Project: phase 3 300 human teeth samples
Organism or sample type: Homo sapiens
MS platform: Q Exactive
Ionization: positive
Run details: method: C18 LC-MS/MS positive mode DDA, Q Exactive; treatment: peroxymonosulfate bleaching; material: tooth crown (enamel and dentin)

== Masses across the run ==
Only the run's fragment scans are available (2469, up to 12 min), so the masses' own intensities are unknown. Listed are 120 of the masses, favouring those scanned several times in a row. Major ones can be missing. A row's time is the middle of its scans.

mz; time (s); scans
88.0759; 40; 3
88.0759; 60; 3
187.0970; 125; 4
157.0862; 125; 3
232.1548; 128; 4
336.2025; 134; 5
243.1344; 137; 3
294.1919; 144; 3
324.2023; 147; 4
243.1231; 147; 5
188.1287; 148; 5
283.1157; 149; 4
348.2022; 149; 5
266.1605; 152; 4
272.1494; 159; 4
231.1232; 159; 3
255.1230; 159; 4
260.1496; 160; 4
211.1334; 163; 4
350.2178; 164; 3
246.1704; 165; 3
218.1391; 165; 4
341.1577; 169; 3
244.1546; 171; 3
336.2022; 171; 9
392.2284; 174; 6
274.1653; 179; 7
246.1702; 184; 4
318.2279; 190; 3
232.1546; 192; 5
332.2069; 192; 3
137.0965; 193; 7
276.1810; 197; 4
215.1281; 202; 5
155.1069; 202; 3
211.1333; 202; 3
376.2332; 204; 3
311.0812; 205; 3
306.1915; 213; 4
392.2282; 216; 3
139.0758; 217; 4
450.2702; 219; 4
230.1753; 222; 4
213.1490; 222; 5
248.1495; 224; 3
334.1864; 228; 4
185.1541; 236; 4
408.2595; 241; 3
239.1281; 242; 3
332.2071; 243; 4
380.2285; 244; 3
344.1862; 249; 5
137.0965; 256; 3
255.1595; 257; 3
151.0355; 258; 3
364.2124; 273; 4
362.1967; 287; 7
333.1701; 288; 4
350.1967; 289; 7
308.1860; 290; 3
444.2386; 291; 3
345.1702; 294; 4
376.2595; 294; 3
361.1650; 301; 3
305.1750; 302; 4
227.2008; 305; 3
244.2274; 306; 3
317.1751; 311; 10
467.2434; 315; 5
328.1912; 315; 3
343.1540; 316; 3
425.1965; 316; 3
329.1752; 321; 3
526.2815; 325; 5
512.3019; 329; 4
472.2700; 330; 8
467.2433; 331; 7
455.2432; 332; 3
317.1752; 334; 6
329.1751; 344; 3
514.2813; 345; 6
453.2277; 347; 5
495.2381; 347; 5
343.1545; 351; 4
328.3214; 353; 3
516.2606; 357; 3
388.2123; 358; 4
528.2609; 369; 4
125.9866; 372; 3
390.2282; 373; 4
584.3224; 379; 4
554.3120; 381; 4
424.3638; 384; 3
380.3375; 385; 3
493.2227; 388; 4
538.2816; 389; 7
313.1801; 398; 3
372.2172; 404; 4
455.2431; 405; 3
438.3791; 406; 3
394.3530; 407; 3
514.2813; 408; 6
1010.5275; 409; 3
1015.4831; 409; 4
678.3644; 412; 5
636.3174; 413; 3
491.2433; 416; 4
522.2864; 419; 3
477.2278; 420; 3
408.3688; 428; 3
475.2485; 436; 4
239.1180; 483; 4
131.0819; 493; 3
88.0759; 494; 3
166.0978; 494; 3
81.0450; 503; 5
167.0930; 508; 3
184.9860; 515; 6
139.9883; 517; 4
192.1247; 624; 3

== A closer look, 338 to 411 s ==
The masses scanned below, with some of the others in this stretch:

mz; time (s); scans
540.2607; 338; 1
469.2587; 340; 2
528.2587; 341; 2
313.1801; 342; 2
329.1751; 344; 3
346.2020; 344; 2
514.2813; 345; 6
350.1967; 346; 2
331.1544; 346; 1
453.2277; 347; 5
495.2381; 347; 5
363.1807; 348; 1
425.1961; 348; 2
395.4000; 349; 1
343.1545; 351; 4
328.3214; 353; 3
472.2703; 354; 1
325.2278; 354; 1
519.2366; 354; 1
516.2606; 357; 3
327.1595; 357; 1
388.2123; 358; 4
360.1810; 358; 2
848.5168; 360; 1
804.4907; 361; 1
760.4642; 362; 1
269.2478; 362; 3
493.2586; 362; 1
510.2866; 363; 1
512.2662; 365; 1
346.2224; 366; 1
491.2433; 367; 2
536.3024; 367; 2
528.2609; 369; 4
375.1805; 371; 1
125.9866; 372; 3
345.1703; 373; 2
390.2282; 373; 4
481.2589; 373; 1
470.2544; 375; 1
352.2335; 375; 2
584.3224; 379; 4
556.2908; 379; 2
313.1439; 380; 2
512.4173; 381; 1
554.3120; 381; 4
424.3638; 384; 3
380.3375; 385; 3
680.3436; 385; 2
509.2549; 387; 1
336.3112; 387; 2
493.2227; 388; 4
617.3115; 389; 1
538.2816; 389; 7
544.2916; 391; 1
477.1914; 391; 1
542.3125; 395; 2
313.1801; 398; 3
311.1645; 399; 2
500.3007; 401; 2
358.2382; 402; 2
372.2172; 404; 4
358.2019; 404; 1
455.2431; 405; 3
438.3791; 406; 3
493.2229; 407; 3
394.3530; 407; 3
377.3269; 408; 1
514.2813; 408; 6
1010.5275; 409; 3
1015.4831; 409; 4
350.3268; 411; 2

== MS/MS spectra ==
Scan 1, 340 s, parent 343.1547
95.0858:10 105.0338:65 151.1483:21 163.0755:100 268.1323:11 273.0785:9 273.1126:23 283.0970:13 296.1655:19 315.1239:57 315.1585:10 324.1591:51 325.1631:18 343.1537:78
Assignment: [M+H]+ of C20H22O5; a weak lead is Di(propylene glycol) dibenzoate, CC(COCC(C)OC(=O)c1ccccc1)OC(=O)c1ccccc1 or something close to it. Confidence 0.63.
Peaks: 95.0858 C7H11+ | 105.0338 C7H5O+ | 163.0755 C10H11O2+ | 273.1126 C16H17O4+ loss of C4H6O | 283.0970 C17H15O4+ loss of C3H8O | 315.1239 C18H19O5+ loss of C2H4 | 343.1537 precursor
Ranked candidates for C20H22O5 [M+H]+: Di(propylene glycol) dibenzoate, CC(COCC(C)OC(=O)c1ccccc1)OC(=O)c1ccccc1 (0.31) | 2-(2-benzoyloxypropoxy)propyl benzoate, CC(COC(=O)c1ccccc1)OCC(C)OC(=O)c1ccccc1 (0.21) | 3-(3-benzoyloxypropoxy)propyl benzoate, O=C(OCCCOCCCOC(=O)c1ccccc1)c1ccccc1 (0.10) | 3-(2-benzoyloxypropoxy)propyl benzoate, CC(COCCCOC(=O)c1ccccc1)OC(=O)c1ccccc1 (0.05) | none of these (0.33)

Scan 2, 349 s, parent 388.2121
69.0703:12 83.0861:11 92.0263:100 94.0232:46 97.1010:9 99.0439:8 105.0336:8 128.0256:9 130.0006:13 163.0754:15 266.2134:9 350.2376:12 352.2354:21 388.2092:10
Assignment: Best ion formula, uncertain: C22H30NO5+. A better scan would help confirm this. Confidence 0.73.
Peaks: 69.0703 C5H9+ | 83.0861 C6H11+ | 92.0263 C6H4O+• | 97.1010 C7H13+ | 99.0439 C5H7O2+ | 105.0336 C7H5O+ | 163.0754 C10H11O2+ | 388.2092 precursor

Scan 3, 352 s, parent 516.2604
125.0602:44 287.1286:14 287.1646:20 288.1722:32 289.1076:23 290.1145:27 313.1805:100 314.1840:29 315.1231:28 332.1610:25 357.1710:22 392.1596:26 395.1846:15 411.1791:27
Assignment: Losses from the precursor: C8H13NO5 to 313.1805. By mass alone: 125.0602 C7H9O2+.

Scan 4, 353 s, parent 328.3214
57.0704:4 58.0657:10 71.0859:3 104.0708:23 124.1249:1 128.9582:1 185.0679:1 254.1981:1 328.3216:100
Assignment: [M+H]+ of C20H41NO2; probably carboxymethyl-hexadecyl-dimethylazanium, CCCCCCCCCCCCCCCC[N+](C)(C)CC(=O)[O-] or a near isomer. Confidence 0.80. Likely class: Carboxylic acids and derivatives.
Peaks: 57.0704 C4H9+ | 58.0657 C3H8N+ | 71.0859 C5H11+ | 104.0708 C4H10NO2+ | 328.3216 precursor

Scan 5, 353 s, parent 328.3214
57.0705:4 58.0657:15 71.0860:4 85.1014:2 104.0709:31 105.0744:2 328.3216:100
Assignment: [M+H]+ of C20H41NO2; probably carboxymethyl-hexadecyl-dimethylazanium, CCCCCCCCCCCCCCCC[N+](C)(C)CC(=O)[O-] or a near isomer. Confidence 0.81. Likely class: Carboxylic acids and derivatives.
Peaks: 57.0705 C4H9+ | 58.0657 C3H8N+ | 71.0860 C5H11+ | 85.1014 C6H13+ | 104.0709 C4H10NO2+ | 328.3216 precursor

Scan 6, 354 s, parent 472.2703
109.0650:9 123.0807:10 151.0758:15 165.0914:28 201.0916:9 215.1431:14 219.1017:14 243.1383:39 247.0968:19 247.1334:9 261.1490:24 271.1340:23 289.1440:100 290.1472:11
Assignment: C27H38NO6+; most likely C27H34O6 as [M+NH4]+. No structure assigned. Confidence 0.88.
Peaks: 109.0650 C7H9O+ | 151.0758 C9H11O2+ | 165.0914 C10H13O2+ | 201.0916 C13H13O2+ | 215.1431 C15H19O+ | 219.1017 C13H15O3+ | 243.1383 C16H19O2+ | 247.0968 C14H15O4+ | 247.1334 C15H19O3+ | 261.1490 C16H21O3+ | 271.1340 C17H19O3+ | 289.1440 C17H21O4+

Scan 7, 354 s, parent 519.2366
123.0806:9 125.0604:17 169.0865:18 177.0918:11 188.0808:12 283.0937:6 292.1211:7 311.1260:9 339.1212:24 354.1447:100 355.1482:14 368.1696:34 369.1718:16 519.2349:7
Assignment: By mass alone: 169.0865 C9H13O3+, 125.0604 C7H9O2+.

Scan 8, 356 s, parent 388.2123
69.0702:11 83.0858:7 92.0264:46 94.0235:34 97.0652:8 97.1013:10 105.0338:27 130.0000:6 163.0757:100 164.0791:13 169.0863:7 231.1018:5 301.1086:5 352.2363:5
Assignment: Best ion formula, uncertain: C22H30NO5+. Confidence 0.80.
Peaks: 69.0702 C5H9+ | 83.0858 C6H11+ | 92.0264 C6H4O+• | 97.0652 C6H9O+ | 97.1013 C7H13+ | 105.0338 C7H5O+ | 163.0757 C10H11O2+ | 169.0863 C9H13O3+ | 231.1018 C14H15O3+ | 301.1086 C17H17O5+ loss of C5H13N

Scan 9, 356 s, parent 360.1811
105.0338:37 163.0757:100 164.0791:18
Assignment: [M+NH4]+ of C20H22O5; best candidate, uncertain: Di(propylene glycol) dibenzoate, CC(COCC(C)OC(=O)c1ccccc1)OC(=O)c1ccccc1. Confidence 0.63. Likely class: Benzene and substituted derivatives.
Peaks: 105.0338 C7H5O+ | 163.0757 C10H11O2+
Ranked candidates for C20H22O5 [M+NH4]+: Di(propylene glycol) dibenzoate, CC(COCC(C)OC(=O)c1ccccc1)OC(=O)c1ccccc1 (0.63) | 2-(2-benzoyloxypropoxy)propyl benzoate, CC(COC(=O)c1ccccc1)OCC(C)OC(=O)c1ccccc1 (0.14) | 2-(1-benzoyloxypropan-2-yloxy)propyl benzoate, CC(COC(=O)c1ccccc1)OC(C)COC(=O)c1ccccc1 (0.06) | 3-(3-benzoyloxypropoxy)propyl benzoate, O=C(OCCCOCCCOC(=O)c1ccccc1)c1ccccc1 (0.04) | none of these (0.13)

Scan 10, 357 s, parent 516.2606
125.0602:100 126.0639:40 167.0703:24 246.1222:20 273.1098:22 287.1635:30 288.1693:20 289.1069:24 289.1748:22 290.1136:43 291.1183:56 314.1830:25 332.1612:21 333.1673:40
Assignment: By mass alone: 125.0602 C7H9O2+.

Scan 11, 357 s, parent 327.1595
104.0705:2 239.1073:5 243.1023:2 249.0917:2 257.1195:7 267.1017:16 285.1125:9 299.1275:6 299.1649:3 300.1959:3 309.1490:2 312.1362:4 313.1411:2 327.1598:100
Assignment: C20H23O4+; most likely C20H22O4 as [M+H]+. No structure assigned. Confidence 0.86.
Peaks: 239.1073 C16H15O2+ loss of C4H8O2 | 243.1023 C15H15O3+ loss of C5H8O | 249.0917 C17H13O2+ | 267.1017 C17H15O3+ loss of C3H8O | 285.1125 C17H17O4+ loss of C3H6 | 299.1649 C19H23O3+ loss of CO | 309.1490 C20H21O3+ loss of H2O | 312.1362 C19H20O4+• | 327.1598 precursor
Ranked candidates for C20H22O4 [M+H]+: Uncinatone, CC1=C(C)C2=CC(=O)c3c(O)c4c(c(O)c3C2(C)CC1)OC(C)C4 (0.11) | CC(C)c1ccc2c(c1O)C(=O)CC1C3=C(CCC21C)COC3=O (0.06) | 5,5-Diisopropyl-2,2'-dimethylbiphenyl-3,3',4,4'-tetrone, CC1=C(C2=C(C)C(=O)C(=O)C(C(C)C)=C2)C=C(C(C)C)C(=O)C1=O (0.04) | CC(C)c1cc2c(c(O)c1O)C=C1C=CC(=O)C(C)(C)C1CC2=O (0.03) | none of these (0.76)

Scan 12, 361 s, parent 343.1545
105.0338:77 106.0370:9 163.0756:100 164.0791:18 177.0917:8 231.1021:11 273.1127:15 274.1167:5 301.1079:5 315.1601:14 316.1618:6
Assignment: [M+H]+ of C20H22O5; best candidate, uncertain: Di(propylene glycol) dibenzoate, CC(COCC(C)OC(=O)c1ccccc1)OC(=O)c1ccccc1. Confidence 0.59. Likely class: Benzene and substituted derivatives.
Peaks: 105.0338 C7H5O+ | 163.0756 C10H11O2+ | 177.0917 C11H13O2+ | 231.1021 C14H15O3+ | 273.1127 C16H17O4+ loss of C4H6O | 301.1079 C17H17O5+ loss of C3H6 | 315.1601 C19H23O4+ loss of CO
Ranked candidates for C20H22O5 [M+H]+: Di(propylene glycol) dibenzoate, CC(COCC(C)OC(=O)c1ccccc1)OC(=O)c1ccccc1 (0.59) | 2-(2-benzoyloxypropoxy)propyl benzoate, CC(COC(=O)c1ccccc1)OCC(C)OC(=O)c1ccccc1 (0.11) | 3-(3-benzoyloxypropoxy)propyl benzoate, O=C(OCCCOCCCOC(=O)c1ccccc1)c1ccccc1 (0.10) | 2-(1-benzoyloxypropan-2-yloxy)propyl benzoate, CC(COC(=O)c1ccccc1)OC(C)COC(=O)c1ccccc1 (0.09) | none of these (0.11)

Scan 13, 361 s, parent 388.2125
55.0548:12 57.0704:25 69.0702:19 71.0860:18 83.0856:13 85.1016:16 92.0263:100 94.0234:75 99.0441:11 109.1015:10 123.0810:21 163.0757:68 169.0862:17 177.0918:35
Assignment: Best ion formula, uncertain: C22H30NO5+. A better scan would help confirm this. Confidence 0.73.
Peaks: 55.0548 C4H7+ | 57.0704 C4H9+ | 69.0702 C5H9+ | 71.0860 C5H11+ | 83.0856 C6H11+ | 85.1016 C6H13+ | 92.0263 C6H4O+• | 99.0441 C5H7O2+ | 109.1015 C8H13+ | 163.0757 C10H11O2+ | 169.0862 C9H13O3+ | 177.0918 C11H13O2+

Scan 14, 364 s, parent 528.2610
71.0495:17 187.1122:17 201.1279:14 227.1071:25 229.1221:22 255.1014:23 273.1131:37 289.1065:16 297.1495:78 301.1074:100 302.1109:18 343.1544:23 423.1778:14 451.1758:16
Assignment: By mass alone: 71.0495 C4H7O+.

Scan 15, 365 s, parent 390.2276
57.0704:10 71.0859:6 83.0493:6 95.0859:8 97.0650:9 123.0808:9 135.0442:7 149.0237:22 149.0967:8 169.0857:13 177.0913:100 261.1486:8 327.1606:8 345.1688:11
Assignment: Best ion formula, uncertain: C22H32NO5+. Confidence 0.54.
Peaks: 57.0704 C4H9+ | 71.0859 C5H11+ | 83.0493 C5H7O+ | 95.0859 C7H11+ | 97.0650 C6H9O+ | 135.0442 C8H7O2+ | 149.0237 C8H5O3+ | 149.0967 C10H13O+ | 169.0857 C9H13O3+ | 177.0913 C11H13O2+ | 261.1486 C16H21O3+ | 327.1606 C20H23O4+
Ranked candidates for C22H28O5 [M+NH4]+: Pyrethrin II, C=CC=CCC1=C(C)C(OC(=O)C2C(C=C(C)C(=O)OC)C2(C)C)CC1=O (0.14) | none of these (0.86)

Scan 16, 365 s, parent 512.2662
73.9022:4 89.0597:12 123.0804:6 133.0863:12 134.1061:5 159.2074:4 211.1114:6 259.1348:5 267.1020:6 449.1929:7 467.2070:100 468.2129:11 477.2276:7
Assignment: By mass alone: 133.0863 C6H13O3+, 89.0597 C4H9O2+.

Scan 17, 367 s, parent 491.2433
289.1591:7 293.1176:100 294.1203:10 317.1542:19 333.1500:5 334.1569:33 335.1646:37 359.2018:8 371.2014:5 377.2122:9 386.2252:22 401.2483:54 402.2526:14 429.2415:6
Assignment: Best ion formula, uncertain: C30H35O6+. Confidence 0.64.
Peaks: 289.1591 C21H21O+ | 293.1176 C19H17O3+ | 317.1542 C22H21O2+ | 333.1500 C22H21O3+ | 334.1569 C22H22O3+• | 335.1646 C22H23O3+ | 359.2018 C25H27O2+ | 371.2014 C26H27O2+ | 377.2122 C25H29O3+ | 386.2252 C27H30O2+• | 401.2483 C28H33O2+ loss of C2H2O4

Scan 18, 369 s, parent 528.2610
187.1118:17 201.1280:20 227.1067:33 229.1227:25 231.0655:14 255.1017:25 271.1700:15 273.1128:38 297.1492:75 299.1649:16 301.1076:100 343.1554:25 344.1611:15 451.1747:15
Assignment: Best ion formula, uncertain: C29H38NO8+. A better scan would help confirm this. Confidence 0.57.
Peaks: 187.1118 C13H15O+ | 201.1280 C14H17O+ | 227.1067 C15H15O2+ | 229.1227 C15H17O2+ | 231.0655 C13H11O4+ | 255.1017 C16H15O3+ | 271.1700 C18H23O2+ | 273.1128 C16H17O4+ | 297.1492 C19H21O3+ | 299.1649 C19H23O3+ | 301.1076 C17H17O5+ | 343.1554 C20H23O5+

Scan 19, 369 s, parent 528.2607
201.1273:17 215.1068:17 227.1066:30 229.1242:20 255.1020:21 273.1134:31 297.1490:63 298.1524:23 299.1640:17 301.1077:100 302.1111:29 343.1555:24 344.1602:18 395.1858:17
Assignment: C29H38NO8+; most likely C29H34O8 as [M+NH4]+. No structure assigned. A better scan would help confirm this. Confidence 0.73.
Peaks: 201.1273 C14H17O+ | 215.1068 C14H15O2+ | 227.1066 C15H15O2+ | 255.1020 C16H15O3+ | 273.1134 C16H17O4+ | 297.1490 C19H21O3+ | 299.1640 C19H23O3+ | 301.1077 C17H17O5+ | 343.1555 C20H23O5+ | 395.1858 C24H27O5+

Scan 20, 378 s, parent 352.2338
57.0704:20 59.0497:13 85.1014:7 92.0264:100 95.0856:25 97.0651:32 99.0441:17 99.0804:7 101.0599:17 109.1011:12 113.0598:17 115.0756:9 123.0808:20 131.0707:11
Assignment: Formula candidates: C16H34NO7+ 0.82. If right, neutral C16H30O7, [M+NH4]+. If C16H34NO7+: assigned ions: 131.0707 C6H11O3+, 115.0756 C6H11O2+, 113.0598 C6H9O2+, 109.1011 C8H13+, 101.0599 C5H9O2+, 99.0804 C6H11O+, 99.0441 C5H7O2+, 97.0651 C6H9O+, 95.0856 C7H11+, 85.1014 C6H13+, 59.0497 C3H7O+, 57.0704 C4H9+.

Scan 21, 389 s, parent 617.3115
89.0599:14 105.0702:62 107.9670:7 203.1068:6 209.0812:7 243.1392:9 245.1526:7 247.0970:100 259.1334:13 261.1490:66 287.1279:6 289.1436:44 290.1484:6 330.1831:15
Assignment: By mass alone: 105.0702 C8H9+, 89.0599 C4H9O2+.

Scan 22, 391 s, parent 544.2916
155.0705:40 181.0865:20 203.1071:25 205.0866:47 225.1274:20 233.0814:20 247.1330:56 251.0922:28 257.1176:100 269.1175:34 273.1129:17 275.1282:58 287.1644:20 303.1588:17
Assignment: C30H42NO8+; most likely C30H38O8 as [M+NH4]+. No structure assigned. Confidence 0.81.
Peaks: 155.0705 C8H11O3+ | 181.0865 C10H13O3+ | 203.1071 C13H15O2+ | 205.0866 C12H13O3+ | 225.1274 C16H17O+ | 233.0814 C13H13O4+ | 247.1330 C15H19O3+ | 251.0922 C13H15O5+ | 257.1176 C16H17O3+ | 269.1175 C17H17O3+ | 273.1129 C16H17O4+ | 275.1282 C16H19O4+ | 287.1644 C18H23O3+

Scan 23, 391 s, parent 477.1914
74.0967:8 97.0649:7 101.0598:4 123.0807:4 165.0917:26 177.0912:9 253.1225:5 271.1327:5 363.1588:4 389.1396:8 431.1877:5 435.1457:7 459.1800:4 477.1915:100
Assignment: Formula candidates: C20H33N2O9S+ 0.69. If right, neutral C20H32N2O9S, [M+H]+. If C20H33N2O9S+: assigned product ions: 459.1800 C20H31N2O8S+, 435.1457 C17H27N2O9S+, 389.1396 C16H25N2O7S+, 363.1588 C15H27N2O6S+, 177.0912 C11H13O2+, 165.0917 C10H13O2+, 101.0598 C5H9O2+, 97.0649 C6H9O+, 74.0967 C4H12N+. Losses from the precursor: C3H6 to 435.1457.

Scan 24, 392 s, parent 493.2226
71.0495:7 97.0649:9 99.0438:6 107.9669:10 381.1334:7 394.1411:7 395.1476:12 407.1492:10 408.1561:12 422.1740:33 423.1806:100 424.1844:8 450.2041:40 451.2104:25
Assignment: By mass alone: 97.0649 C6H9O+, 71.0495 C4H7O+.

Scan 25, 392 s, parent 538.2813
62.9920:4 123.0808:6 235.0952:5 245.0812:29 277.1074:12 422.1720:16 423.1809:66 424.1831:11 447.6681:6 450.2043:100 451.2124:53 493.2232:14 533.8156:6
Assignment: Losses from the precursor: C2H7N to 493.2232.

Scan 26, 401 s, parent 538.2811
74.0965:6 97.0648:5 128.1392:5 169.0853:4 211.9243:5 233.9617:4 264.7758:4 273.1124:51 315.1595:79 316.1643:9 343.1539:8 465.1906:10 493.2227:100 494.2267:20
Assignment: Formula candidates: C31H40NO7+ 0.73. If C31H40NO7+: assigned product ions: 493.2227 C29H33O7+, 465.1906 C27H29O7+, 343.1539 C20H23O5+, 315.1595 C19H23O4+, 273.1124 C16H17O4+, 97.0648 C6H9O+, 74.0965 C4H12N+. Losses from the precursor: C2H7N to 493.2227.

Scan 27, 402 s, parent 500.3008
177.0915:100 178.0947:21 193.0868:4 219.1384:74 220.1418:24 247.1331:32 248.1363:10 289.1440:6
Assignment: Best ion formula, uncertain: C29H42NO6+. Confidence 0.62.
Peaks: 177.0915 C11H13O2+ | 193.0868 C11H13O3+ | 219.1384 C14H19O2+ | 247.1331 C15H19O3+ | 289.1440 C17H21O4+

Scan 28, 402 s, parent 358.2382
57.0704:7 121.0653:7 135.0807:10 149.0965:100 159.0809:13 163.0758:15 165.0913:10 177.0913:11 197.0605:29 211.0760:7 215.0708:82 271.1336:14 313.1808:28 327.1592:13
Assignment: Best ion formula, uncertain: C22H32NO3+. Confidence 0.68.
Peaks: 57.0704 C4H9+ | 121.0653 C8H9O+ | 135.0807 C9H11O+ | 149.0965 C10H13O+ | 159.0809 C11H11O+ | 163.0758 C10H11O2+ | 165.0913 C10H13O2+ | 177.0913 C11H13O2+ | 215.0708 C13H11O3+ | 271.1336 C17H19O3+ loss of C5H13N | 313.1808 C20H25O3+ loss of C2H7N

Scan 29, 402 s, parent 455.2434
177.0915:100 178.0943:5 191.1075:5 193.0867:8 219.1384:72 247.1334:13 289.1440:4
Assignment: Best ion formula, uncertain: C27H35O6+. Confidence 0.62.
Peaks: 177.0915 C11H13O2+ | 191.1075 C12H15O2+ | 193.0867 C11H13O3+ | 219.1384 C14H19O2+ | 247.1334 C15H19O3+ | 289.1440 C17H21O4+

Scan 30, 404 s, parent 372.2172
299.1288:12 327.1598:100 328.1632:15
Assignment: Best ion formula, uncertain: C22H30NO4+. Confidence 0.69.
Peaks: 299.1288 C18H19O4+ loss of C4H11N | 327.1598 C20H23O4+ loss of C2H7N

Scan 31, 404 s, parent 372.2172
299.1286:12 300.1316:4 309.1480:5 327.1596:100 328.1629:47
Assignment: Best ion formula, uncertain: C22H30NO4+. Confidence 0.69.
Peaks: 299.1286 C18H19O4+ loss of C4H11N | 327.1596 C20H23O4+ loss of C2H7N

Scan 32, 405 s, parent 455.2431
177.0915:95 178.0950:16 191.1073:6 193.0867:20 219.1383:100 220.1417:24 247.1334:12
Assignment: Best ion formula, uncertain: C27H35O6+. Confidence 0.62.
Peaks: 177.0915 C11H13O2+ | 191.1073 C12H15O2+ | 193.0867 C11H13O3+ | 219.1383 C14H19O2+ | 247.1334 C15H19O3+

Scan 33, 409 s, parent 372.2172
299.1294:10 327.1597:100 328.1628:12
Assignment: Best ion formula, uncertain: C22H30NO4+. Confidence 0.69.
Peaks: 299.1294 C18H19O4+ loss of C4H11N | 327.1597 C20H23O4+ loss of C2H7N

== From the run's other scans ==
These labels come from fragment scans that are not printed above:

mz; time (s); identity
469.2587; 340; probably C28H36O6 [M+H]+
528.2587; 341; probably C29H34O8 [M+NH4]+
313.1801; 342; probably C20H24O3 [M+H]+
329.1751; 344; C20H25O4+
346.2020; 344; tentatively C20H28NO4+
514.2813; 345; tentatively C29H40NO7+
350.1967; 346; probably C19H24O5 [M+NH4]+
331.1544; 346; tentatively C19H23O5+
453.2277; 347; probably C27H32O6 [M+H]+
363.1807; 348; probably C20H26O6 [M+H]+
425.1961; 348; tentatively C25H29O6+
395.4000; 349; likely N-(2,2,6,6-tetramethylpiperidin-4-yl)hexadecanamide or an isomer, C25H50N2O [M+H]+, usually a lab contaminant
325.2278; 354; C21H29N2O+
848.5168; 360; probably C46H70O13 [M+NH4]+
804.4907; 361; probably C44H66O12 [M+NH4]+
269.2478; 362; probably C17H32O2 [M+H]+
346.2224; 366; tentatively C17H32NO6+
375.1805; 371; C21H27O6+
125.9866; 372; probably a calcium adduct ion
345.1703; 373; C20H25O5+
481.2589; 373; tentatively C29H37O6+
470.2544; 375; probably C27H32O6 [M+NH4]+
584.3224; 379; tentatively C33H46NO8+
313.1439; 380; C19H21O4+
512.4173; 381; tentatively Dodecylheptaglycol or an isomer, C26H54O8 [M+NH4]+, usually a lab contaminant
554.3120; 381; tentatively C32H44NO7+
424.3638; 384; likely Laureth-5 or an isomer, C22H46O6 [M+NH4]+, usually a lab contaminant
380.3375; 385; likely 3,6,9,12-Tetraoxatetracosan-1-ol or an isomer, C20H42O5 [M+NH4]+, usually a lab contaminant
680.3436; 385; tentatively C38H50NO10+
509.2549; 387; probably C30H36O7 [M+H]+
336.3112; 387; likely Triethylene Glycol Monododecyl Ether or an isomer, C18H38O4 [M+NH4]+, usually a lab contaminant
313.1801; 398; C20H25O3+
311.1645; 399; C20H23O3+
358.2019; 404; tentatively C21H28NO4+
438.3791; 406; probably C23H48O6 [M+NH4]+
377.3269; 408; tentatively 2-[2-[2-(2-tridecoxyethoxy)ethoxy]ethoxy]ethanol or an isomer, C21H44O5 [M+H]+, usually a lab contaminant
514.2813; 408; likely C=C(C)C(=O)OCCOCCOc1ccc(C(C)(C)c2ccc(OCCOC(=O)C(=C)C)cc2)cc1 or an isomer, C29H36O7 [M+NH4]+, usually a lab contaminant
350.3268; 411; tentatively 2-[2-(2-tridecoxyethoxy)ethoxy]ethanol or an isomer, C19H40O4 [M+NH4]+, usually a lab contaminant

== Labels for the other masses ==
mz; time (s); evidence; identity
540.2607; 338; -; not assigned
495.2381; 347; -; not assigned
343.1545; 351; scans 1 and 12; tentatively Di(propylene glycol) dibenzoate or an isomer, C20H22O5 [M+H]+, usually a lab contaminant
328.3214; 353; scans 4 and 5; likely carboxymethyl-hexadecyl-dimethylazanium or an isomer, C20H41NO2 [M+H]+, usually a lab contaminant
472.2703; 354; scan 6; probably C27H34O6 [M+NH4]+
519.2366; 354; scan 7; not assigned
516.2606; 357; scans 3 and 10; not assigned
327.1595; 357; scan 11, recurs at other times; probably C20H22O4 [M+H]+ (perhaps background, or a peak's tail)
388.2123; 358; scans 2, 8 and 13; tentatively C22H30NO5+
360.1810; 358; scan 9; tentatively Di(propylene glycol) dibenzoate, C20H22O5 [M+NH4]+, usually a lab contaminant
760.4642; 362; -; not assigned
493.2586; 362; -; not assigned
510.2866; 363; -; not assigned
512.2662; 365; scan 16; not assigned
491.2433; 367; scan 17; tentatively C30H35O6+
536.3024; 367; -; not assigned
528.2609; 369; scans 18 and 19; probably C29H34O8 [M+NH4]+
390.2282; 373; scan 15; tentatively C22H32NO5+
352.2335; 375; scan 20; not assigned
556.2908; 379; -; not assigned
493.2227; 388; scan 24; not assigned
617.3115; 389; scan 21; not assigned
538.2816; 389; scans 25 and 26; not assigned
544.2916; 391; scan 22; probably C30H38O8 [M+NH4]+
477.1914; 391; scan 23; not assigned
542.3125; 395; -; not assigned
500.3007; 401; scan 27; tentatively C29H42NO6+
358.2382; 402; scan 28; tentatively C22H32NO3+
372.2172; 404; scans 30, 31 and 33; tentatively C22H30NO4+
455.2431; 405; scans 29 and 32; tentatively C27H35O6+
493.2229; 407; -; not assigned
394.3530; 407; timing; probably [M+NH4]+ of the molecule that gives 377.3269 (C21H44O5), usually a lab contaminant
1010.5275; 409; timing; probably [2M+NH4]+ of the molecule that gives 514.2813 (C29H36O7), usually a lab contaminant
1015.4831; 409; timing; probably [2M+Na]+ of the molecule that gives 514.2813 (C29H36O7), usually a lab contaminant

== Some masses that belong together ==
- At 408 s, 2 masses probably come from one molecule, tentatively 2-[2-[2-(2-tridecoxyethoxy)ethoxy]ethoxy]ethanol or an isomer (C21H44O5), usually a lab contaminant: 377.3269 [M+H]+ and 394.3530 [M+NH4]+.
- At 408 s, 3 masses probably come from one molecule, likely C=C(C)C(=O)OCCOCCOc1ccc(C(C)(C)c2ccc(OCCOC(=O)C(=C)C)cc2)cc1 or an isomer (C29H36O7), usually a lab contaminant: 514.2813 [M+NH4]+, 1015.4831 [2M+Na]+ and 1010.5275 [2M+NH4]+.